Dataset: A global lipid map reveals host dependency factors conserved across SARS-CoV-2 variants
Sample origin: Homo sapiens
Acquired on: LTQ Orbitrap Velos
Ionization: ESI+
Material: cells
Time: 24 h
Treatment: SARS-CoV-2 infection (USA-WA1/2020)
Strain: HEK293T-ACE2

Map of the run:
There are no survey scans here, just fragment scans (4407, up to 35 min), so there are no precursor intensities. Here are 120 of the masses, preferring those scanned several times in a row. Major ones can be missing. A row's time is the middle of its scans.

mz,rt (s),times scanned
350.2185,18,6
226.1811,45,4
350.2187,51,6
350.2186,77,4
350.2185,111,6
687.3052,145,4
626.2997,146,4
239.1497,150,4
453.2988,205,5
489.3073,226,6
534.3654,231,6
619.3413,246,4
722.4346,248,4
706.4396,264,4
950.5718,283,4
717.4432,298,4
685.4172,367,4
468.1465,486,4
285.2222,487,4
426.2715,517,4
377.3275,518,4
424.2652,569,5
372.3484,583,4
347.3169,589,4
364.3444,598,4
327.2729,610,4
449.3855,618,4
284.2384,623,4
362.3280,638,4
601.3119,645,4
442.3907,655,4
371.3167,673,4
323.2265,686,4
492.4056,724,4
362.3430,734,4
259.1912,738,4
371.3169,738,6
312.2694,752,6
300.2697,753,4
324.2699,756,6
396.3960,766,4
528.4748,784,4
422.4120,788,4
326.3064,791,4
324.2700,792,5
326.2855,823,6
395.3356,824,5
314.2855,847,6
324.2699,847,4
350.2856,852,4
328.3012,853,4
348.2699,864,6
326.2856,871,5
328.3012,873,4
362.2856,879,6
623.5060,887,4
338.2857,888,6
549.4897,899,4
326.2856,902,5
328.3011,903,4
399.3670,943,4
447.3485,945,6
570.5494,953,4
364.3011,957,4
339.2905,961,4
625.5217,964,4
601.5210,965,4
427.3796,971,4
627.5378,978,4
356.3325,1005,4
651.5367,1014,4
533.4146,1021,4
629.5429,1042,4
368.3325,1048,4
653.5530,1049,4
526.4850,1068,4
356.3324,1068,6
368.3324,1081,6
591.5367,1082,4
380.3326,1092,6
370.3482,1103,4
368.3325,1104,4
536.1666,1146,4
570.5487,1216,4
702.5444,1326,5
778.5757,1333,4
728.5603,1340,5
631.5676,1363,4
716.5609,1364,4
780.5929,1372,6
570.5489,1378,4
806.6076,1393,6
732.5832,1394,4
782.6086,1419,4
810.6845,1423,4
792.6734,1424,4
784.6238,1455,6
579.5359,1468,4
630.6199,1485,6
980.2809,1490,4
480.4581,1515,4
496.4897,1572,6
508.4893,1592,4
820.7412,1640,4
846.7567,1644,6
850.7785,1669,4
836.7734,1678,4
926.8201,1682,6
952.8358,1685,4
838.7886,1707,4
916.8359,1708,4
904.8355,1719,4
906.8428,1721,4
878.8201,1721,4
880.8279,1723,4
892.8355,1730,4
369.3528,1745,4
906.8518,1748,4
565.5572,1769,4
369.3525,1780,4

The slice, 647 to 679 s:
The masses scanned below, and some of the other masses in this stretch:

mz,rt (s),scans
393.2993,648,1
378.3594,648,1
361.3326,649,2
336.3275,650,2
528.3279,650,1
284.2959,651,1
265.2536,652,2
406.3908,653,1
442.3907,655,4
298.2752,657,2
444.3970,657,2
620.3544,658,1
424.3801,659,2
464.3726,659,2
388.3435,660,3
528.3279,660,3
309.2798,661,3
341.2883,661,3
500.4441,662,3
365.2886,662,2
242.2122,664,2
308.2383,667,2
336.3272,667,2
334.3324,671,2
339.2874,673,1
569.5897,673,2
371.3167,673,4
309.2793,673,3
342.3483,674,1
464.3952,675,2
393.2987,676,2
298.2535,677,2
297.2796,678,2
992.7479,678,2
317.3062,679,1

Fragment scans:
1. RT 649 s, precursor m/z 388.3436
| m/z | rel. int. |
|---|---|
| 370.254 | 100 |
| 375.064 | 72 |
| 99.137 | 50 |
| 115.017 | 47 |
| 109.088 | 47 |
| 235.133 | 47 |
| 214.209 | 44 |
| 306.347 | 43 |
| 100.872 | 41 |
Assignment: Tentative composition C22H46NO4+. A better scan would help confirm this.

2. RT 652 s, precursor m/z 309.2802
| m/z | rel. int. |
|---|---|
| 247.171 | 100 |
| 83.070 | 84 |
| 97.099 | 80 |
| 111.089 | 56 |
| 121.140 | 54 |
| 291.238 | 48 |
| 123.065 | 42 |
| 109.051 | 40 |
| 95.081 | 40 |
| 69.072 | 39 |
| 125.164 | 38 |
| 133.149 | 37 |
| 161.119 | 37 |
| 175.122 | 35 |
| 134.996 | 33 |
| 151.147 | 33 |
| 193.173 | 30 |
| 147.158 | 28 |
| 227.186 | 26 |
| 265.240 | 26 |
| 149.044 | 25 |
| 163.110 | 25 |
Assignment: Tentative composition C20H37O2+. Much of the strong signal is not assigned to this ion.

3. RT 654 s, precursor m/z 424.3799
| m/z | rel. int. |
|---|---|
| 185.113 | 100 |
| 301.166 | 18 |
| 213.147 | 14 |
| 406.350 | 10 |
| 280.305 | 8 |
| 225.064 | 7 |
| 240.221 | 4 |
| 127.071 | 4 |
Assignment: The ion is C26H50NO3+. Another ion of the same compound would help confirm this. Much of the strong signal is not assigned to this ion.

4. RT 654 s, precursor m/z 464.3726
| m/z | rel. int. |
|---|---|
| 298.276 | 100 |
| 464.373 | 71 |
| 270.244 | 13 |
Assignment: Tentative composition C26H51NNaO4+. Another ion of the same compound would help confirm this.
Assigned peaks:
m/z 464.373 C26H51NNaO4+ precursor
m/z 298.276 C18H36NO2+
m/z 270.244 C16H32NO2+

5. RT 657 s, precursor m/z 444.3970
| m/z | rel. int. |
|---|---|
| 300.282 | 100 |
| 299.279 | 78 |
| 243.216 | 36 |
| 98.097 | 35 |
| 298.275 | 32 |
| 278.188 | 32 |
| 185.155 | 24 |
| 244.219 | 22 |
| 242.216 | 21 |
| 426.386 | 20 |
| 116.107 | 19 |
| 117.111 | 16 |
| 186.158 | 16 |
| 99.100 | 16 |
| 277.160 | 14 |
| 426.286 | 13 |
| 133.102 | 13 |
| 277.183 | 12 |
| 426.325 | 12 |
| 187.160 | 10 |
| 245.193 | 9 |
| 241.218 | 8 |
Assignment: Tentative composition C26H52NO4+. What was isolated is the M+2 isotope of that ion.

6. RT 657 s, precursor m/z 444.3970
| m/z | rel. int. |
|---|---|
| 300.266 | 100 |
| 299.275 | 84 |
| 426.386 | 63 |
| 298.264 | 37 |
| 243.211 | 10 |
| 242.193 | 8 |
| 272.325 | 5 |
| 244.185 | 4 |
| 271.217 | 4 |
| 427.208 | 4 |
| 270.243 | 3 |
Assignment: Tentative composition C26H52NO4+. What was isolated is the M+2 isotope of that ion.

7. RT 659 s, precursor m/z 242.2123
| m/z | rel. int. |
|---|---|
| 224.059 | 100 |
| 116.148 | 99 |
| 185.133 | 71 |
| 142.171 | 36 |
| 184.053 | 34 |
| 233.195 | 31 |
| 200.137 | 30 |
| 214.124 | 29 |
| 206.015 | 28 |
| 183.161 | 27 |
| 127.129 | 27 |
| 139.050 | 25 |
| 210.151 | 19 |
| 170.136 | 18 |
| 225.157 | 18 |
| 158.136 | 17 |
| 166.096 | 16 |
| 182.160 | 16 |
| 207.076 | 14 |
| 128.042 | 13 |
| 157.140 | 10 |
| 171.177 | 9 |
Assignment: Tentative composition C14H28NO2+. Much of the strong signal is not assigned to this ion.

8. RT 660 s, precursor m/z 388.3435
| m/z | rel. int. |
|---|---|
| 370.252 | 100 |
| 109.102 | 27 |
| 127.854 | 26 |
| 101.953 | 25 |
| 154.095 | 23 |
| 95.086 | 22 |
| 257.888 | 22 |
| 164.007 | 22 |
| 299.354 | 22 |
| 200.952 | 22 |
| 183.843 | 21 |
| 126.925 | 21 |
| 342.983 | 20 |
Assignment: Tentative composition C22H46NO4+. A better scan would help confirm this.

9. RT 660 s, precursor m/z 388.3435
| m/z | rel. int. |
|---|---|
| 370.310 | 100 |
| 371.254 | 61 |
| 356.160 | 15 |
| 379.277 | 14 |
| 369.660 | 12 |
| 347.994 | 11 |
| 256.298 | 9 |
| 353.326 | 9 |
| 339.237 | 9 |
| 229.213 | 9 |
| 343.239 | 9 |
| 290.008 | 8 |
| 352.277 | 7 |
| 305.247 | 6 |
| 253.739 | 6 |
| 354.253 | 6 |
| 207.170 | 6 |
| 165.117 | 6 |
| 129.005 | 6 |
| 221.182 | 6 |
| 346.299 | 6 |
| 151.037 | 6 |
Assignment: Tentative composition C22H46NO4+. Much of the strong signal is not assigned to this ion.

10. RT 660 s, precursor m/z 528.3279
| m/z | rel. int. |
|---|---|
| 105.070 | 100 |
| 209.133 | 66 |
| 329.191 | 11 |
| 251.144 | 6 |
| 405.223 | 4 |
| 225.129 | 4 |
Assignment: Ranked ion formulas (unconfirmed): C38H42NO+, score 0.68. The first would be C38H41NO as [M+H]+. Assuming C38H42NO+: fragments: 329.191 C24H25O+, 251.144 C18H19O+, 209.133 C16H17+, 105.070 C8H9+.

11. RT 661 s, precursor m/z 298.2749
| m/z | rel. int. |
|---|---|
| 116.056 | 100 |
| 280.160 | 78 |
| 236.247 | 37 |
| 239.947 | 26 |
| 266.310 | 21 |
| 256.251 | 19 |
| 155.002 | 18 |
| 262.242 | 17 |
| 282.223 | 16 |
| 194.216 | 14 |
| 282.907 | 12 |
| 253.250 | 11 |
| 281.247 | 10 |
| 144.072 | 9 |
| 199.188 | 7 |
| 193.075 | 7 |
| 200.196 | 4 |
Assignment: The ion is C18H36NO2+. Much of the strong signal is not assigned to this ion.

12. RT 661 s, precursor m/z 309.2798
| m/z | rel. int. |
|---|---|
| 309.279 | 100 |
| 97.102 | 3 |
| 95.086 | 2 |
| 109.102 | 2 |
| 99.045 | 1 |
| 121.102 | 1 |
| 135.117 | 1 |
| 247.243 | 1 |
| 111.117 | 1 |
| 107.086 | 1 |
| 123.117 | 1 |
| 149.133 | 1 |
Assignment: The ion is C20H37O2+.
Assigned peaks:
m/z 309.279 C20H37O2+ precursor
m/z 247.243 C18H31+
m/z 149.133 C11H17+
m/z 135.117 C10H15+
m/z 123.117 C9H15+
m/z 121.102 C9H13+
m/z 111.117 C8H15+
m/z 109.102 C8H13+
m/z 107.086 C8H11+
m/z 99.045 C5H7O2+
m/z 97.102 C7H13+
m/z 95.086 C7H11+

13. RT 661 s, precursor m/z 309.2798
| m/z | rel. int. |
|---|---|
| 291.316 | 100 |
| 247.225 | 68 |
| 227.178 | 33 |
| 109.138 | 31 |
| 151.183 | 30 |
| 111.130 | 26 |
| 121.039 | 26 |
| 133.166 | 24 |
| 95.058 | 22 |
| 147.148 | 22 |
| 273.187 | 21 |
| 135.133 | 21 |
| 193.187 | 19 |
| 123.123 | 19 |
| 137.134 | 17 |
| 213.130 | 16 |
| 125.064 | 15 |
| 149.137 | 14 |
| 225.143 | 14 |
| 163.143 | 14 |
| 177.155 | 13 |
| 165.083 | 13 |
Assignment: Tentative composition C20H37O2+. Much of the strong signal is not assigned to this ion.

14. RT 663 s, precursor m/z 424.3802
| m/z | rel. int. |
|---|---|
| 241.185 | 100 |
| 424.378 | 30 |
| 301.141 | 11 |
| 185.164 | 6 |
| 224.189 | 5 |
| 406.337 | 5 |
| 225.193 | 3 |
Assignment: Tentative composition C26H50NO3+. Another ion of the same compound would help confirm this. Much of the strong signal is not assigned to this ion.

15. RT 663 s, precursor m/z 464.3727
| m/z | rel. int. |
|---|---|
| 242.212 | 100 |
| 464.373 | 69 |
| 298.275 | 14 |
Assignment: Tentative composition C26H51NNaO4+.
Assigned peaks:
m/z 464.373 C26H51NNaO4+ precursor
m/z 298.275 C18H36NO2+
m/z 242.212 C14H28NO2+

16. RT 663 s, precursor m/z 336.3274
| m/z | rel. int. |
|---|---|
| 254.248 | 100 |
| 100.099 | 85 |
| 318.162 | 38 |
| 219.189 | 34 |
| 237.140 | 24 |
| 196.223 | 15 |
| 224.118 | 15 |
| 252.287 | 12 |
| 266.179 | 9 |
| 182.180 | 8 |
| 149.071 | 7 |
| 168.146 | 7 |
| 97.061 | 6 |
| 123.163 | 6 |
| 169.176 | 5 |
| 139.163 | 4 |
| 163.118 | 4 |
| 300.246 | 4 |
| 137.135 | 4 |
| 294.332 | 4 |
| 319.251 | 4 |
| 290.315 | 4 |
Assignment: The ion is C22H42NO+. A better scan would help confirm this. Much of the strong signal is not assigned to this ion.

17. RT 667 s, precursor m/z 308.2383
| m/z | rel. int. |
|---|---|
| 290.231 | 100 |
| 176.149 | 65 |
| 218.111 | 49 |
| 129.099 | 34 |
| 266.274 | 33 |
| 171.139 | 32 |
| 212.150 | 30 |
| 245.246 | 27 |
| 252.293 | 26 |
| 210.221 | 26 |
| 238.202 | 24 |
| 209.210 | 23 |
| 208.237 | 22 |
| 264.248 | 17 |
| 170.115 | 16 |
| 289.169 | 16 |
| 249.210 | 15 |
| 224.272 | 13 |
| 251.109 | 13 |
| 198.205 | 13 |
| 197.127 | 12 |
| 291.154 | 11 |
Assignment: Mass differences fit CO2 to 264.248.

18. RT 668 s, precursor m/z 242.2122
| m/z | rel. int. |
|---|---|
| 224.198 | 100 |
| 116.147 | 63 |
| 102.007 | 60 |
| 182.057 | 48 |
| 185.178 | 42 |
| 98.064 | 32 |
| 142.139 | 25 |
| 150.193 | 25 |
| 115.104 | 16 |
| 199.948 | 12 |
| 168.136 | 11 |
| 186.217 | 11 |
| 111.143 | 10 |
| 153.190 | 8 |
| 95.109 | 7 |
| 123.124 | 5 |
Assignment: Tentative composition C14H28NO2+. Much of the strong signal is not assigned to this ion.

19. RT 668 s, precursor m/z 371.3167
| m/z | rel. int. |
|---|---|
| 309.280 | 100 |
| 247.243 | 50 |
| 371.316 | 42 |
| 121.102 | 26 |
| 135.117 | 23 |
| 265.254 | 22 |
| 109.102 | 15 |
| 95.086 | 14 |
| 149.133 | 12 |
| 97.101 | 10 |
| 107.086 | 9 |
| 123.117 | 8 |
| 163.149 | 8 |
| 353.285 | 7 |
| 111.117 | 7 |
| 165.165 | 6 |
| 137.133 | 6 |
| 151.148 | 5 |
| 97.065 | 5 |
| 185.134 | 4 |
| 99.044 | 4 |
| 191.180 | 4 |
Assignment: Likely formula C22H42O4 ([M+H]+, ion C22H43O4+). Class: Fatty Acyls.
Assigned peaks:
m/z 371.316 C22H43O4+ precursor
m/z 309.280 C20H37O2+
m/z 265.254 C18H33O+
m/z 165.165 C12H21+
m/z 163.149 C12H19+
m/z 151.148 C11H19+
m/z 149.133 C11H17+
m/z 137.133 C10H17+
m/z 135.117 C10H15+
m/z 123.117 C9H15+
m/z 121.102 C9H13+
m/z 111.117 C8H15+
m/z 109.102 C8H13+
m/z 107.086 C8H11+
m/z 97.101 C7H13+
m/z 97.065 C6H9O+
m/z 95.086 C7H11+
Candidates for C22H42O4 [M+H]+, with the chance of each:
2-(2-hydroxyethoxy)ethyl (Z)-octadec-9-enoate, CCCCCCCCC=CCCCCCCCC(=O)OCCOCCO 0.48
something else 0.52

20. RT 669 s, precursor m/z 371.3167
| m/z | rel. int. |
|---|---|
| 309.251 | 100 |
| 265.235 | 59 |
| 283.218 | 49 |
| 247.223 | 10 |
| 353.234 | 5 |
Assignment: The ion is C22H43O4+. A better scan would help confirm this. Much of the strong signal is not assigned to this ion.

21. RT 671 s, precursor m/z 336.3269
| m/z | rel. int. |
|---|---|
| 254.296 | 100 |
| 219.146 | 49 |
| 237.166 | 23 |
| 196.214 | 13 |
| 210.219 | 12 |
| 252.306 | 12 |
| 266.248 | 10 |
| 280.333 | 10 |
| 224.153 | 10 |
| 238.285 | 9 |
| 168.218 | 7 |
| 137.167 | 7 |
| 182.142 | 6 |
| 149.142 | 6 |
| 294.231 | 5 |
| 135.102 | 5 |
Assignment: The ion is C22H42NO+. A better scan would help confirm this. Much of the strong signal is not assigned to this ion.

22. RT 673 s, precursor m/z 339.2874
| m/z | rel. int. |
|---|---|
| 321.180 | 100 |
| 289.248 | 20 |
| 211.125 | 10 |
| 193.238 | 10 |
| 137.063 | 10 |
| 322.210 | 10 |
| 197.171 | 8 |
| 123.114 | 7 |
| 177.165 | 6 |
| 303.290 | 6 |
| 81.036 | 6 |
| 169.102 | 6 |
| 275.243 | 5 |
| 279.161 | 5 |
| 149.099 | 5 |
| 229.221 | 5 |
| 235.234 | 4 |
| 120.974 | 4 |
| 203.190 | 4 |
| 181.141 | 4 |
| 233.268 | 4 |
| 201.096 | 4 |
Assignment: Tentative composition C19H40NaO3+. Another ion of the same compound would help confirm this. Much of the strong signal is not assigned to this ion.

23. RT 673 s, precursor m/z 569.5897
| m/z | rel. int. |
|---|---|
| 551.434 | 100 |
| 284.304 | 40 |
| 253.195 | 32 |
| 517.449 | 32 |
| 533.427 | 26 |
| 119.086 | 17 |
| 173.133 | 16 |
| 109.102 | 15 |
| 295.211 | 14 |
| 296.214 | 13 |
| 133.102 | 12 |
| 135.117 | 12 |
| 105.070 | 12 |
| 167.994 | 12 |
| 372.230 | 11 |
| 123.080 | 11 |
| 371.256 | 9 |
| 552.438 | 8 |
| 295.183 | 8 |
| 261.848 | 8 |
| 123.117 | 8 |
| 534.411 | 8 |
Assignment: Low-mass fragments fit 173.133 C13H17+, 135.117 C10H15+, 123.117 C9H15+, 119.086 C9H11+, 109.102 C8H13+, 105.070 C8H9+.

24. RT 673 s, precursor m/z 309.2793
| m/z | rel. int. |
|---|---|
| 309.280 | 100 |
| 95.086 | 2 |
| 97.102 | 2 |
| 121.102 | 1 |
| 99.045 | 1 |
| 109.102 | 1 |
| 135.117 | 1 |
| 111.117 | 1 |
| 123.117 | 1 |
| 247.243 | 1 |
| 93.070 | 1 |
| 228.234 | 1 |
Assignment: The ion is C20H37O2+.
Assigned peaks:
m/z 309.280 C20H37O2+ precursor
m/z 247.243 C18H31+
m/z 135.117 C10H15+
m/z 123.117 C9H15+
m/z 121.102 C9H13+
m/z 111.117 C8H15+
m/z 109.102 C8H13+
m/z 99.045 C5H7O2+
m/z 97.102 C7H13+
m/z 95.086 C7H11+
m/z 93.070 C7H9+

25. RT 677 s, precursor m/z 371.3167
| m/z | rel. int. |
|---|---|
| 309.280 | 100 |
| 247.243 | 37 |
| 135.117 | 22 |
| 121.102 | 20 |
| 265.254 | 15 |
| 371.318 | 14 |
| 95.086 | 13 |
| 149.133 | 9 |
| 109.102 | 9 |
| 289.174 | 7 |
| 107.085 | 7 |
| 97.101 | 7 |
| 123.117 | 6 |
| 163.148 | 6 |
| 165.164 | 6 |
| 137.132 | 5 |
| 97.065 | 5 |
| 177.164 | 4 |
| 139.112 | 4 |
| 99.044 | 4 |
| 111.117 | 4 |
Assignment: Likely formula C22H42O4 ([M+H]+, ion C22H43O4+). Class: Fatty Acyls.
Assigned peaks:
m/z 371.318 C22H43O4+ precursor
m/z 309.280 C20H37O2+
m/z 265.254 C18H33O+
m/z 177.164 C13H21+
m/z 165.164 C12H21+
m/z 149.133 C11H17+
m/z 139.112 C9H15O+
m/z 137.132 C10H17+
m/z 135.117 C10H15+
m/z 123.117 C9H15+
m/z 121.102 C9H13+
m/z 109.102 C8H13+
m/z 107.085 C8H11+
m/z 97.101 C7H13+
m/z 97.065 C6H9O+
m/z 95.086 C7H11+
Candidates for C22H42O4 [M+H]+, with the chance of each:
2-(2-hydroxyethoxy)ethyl (Z)-octadec-9-enoate, CCCCCCCCC=CCCCCCCCC(=O)OCCOCCO 0.48
something else 0.52

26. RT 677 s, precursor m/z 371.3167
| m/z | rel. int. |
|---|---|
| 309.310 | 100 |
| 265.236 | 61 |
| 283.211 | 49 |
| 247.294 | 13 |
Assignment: The ion is C22H43O4+. A better scan would help confirm this. Much of the strong signal is not assigned to this ion.

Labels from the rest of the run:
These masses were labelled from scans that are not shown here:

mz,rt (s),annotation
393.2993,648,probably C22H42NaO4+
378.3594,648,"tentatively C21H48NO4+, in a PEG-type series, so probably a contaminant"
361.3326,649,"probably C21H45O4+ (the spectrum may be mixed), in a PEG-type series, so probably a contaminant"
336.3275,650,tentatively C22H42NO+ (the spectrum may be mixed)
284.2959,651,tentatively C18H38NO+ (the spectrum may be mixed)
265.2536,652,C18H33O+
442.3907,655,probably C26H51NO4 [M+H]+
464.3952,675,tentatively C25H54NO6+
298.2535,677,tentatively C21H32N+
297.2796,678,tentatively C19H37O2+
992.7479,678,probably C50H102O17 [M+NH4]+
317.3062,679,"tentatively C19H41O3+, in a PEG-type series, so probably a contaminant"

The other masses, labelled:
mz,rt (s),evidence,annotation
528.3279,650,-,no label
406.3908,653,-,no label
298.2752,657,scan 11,probably C18H36NO2+ (the spectrum may be mixed)
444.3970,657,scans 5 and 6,perhaps an isotope peak of C26H52NO4+
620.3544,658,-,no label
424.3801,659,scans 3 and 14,probably C26H50NO3+ (the spectrum may be mixed)
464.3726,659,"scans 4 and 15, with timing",probably [M+Na]+ of the molecule that gives 442.3907 (C26H51NO4)
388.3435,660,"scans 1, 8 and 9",tentatively C22H46NO4+
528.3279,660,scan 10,no label
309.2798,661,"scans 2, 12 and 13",tentatively C20H37O2+ (the spectrum may be mixed)
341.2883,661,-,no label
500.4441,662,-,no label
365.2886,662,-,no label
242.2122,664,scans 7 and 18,tentatively C14H28NO2+ (the spectrum may be mixed)
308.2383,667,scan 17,no label
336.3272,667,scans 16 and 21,probably C22H42NO+ (the spectrum may be mixed)
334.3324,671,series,"probably an ethoxylated polymer, one of a series 44.026 Da apart in neutral mass"
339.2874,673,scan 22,tentatively C19H40NaO3+ (the spectrum may be mixed)
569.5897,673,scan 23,no label
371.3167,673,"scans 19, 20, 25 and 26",probably C22H42O4 [M+H]+
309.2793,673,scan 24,C20H37O2+
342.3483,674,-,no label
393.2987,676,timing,probably [M+Na]+ of the molecule that gives 371.3167 (C22H42O4)

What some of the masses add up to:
- At 655 s, 2 masses probably come from one molecule, C26H51NO4: 442.3907 [M+H]+ and 464.3726 [M+Na]+.
- At 673 s, 2 masses probably come from one molecule, C22H42O4: 371.3167 [M+H]+ and 393.2987 [M+Na]+.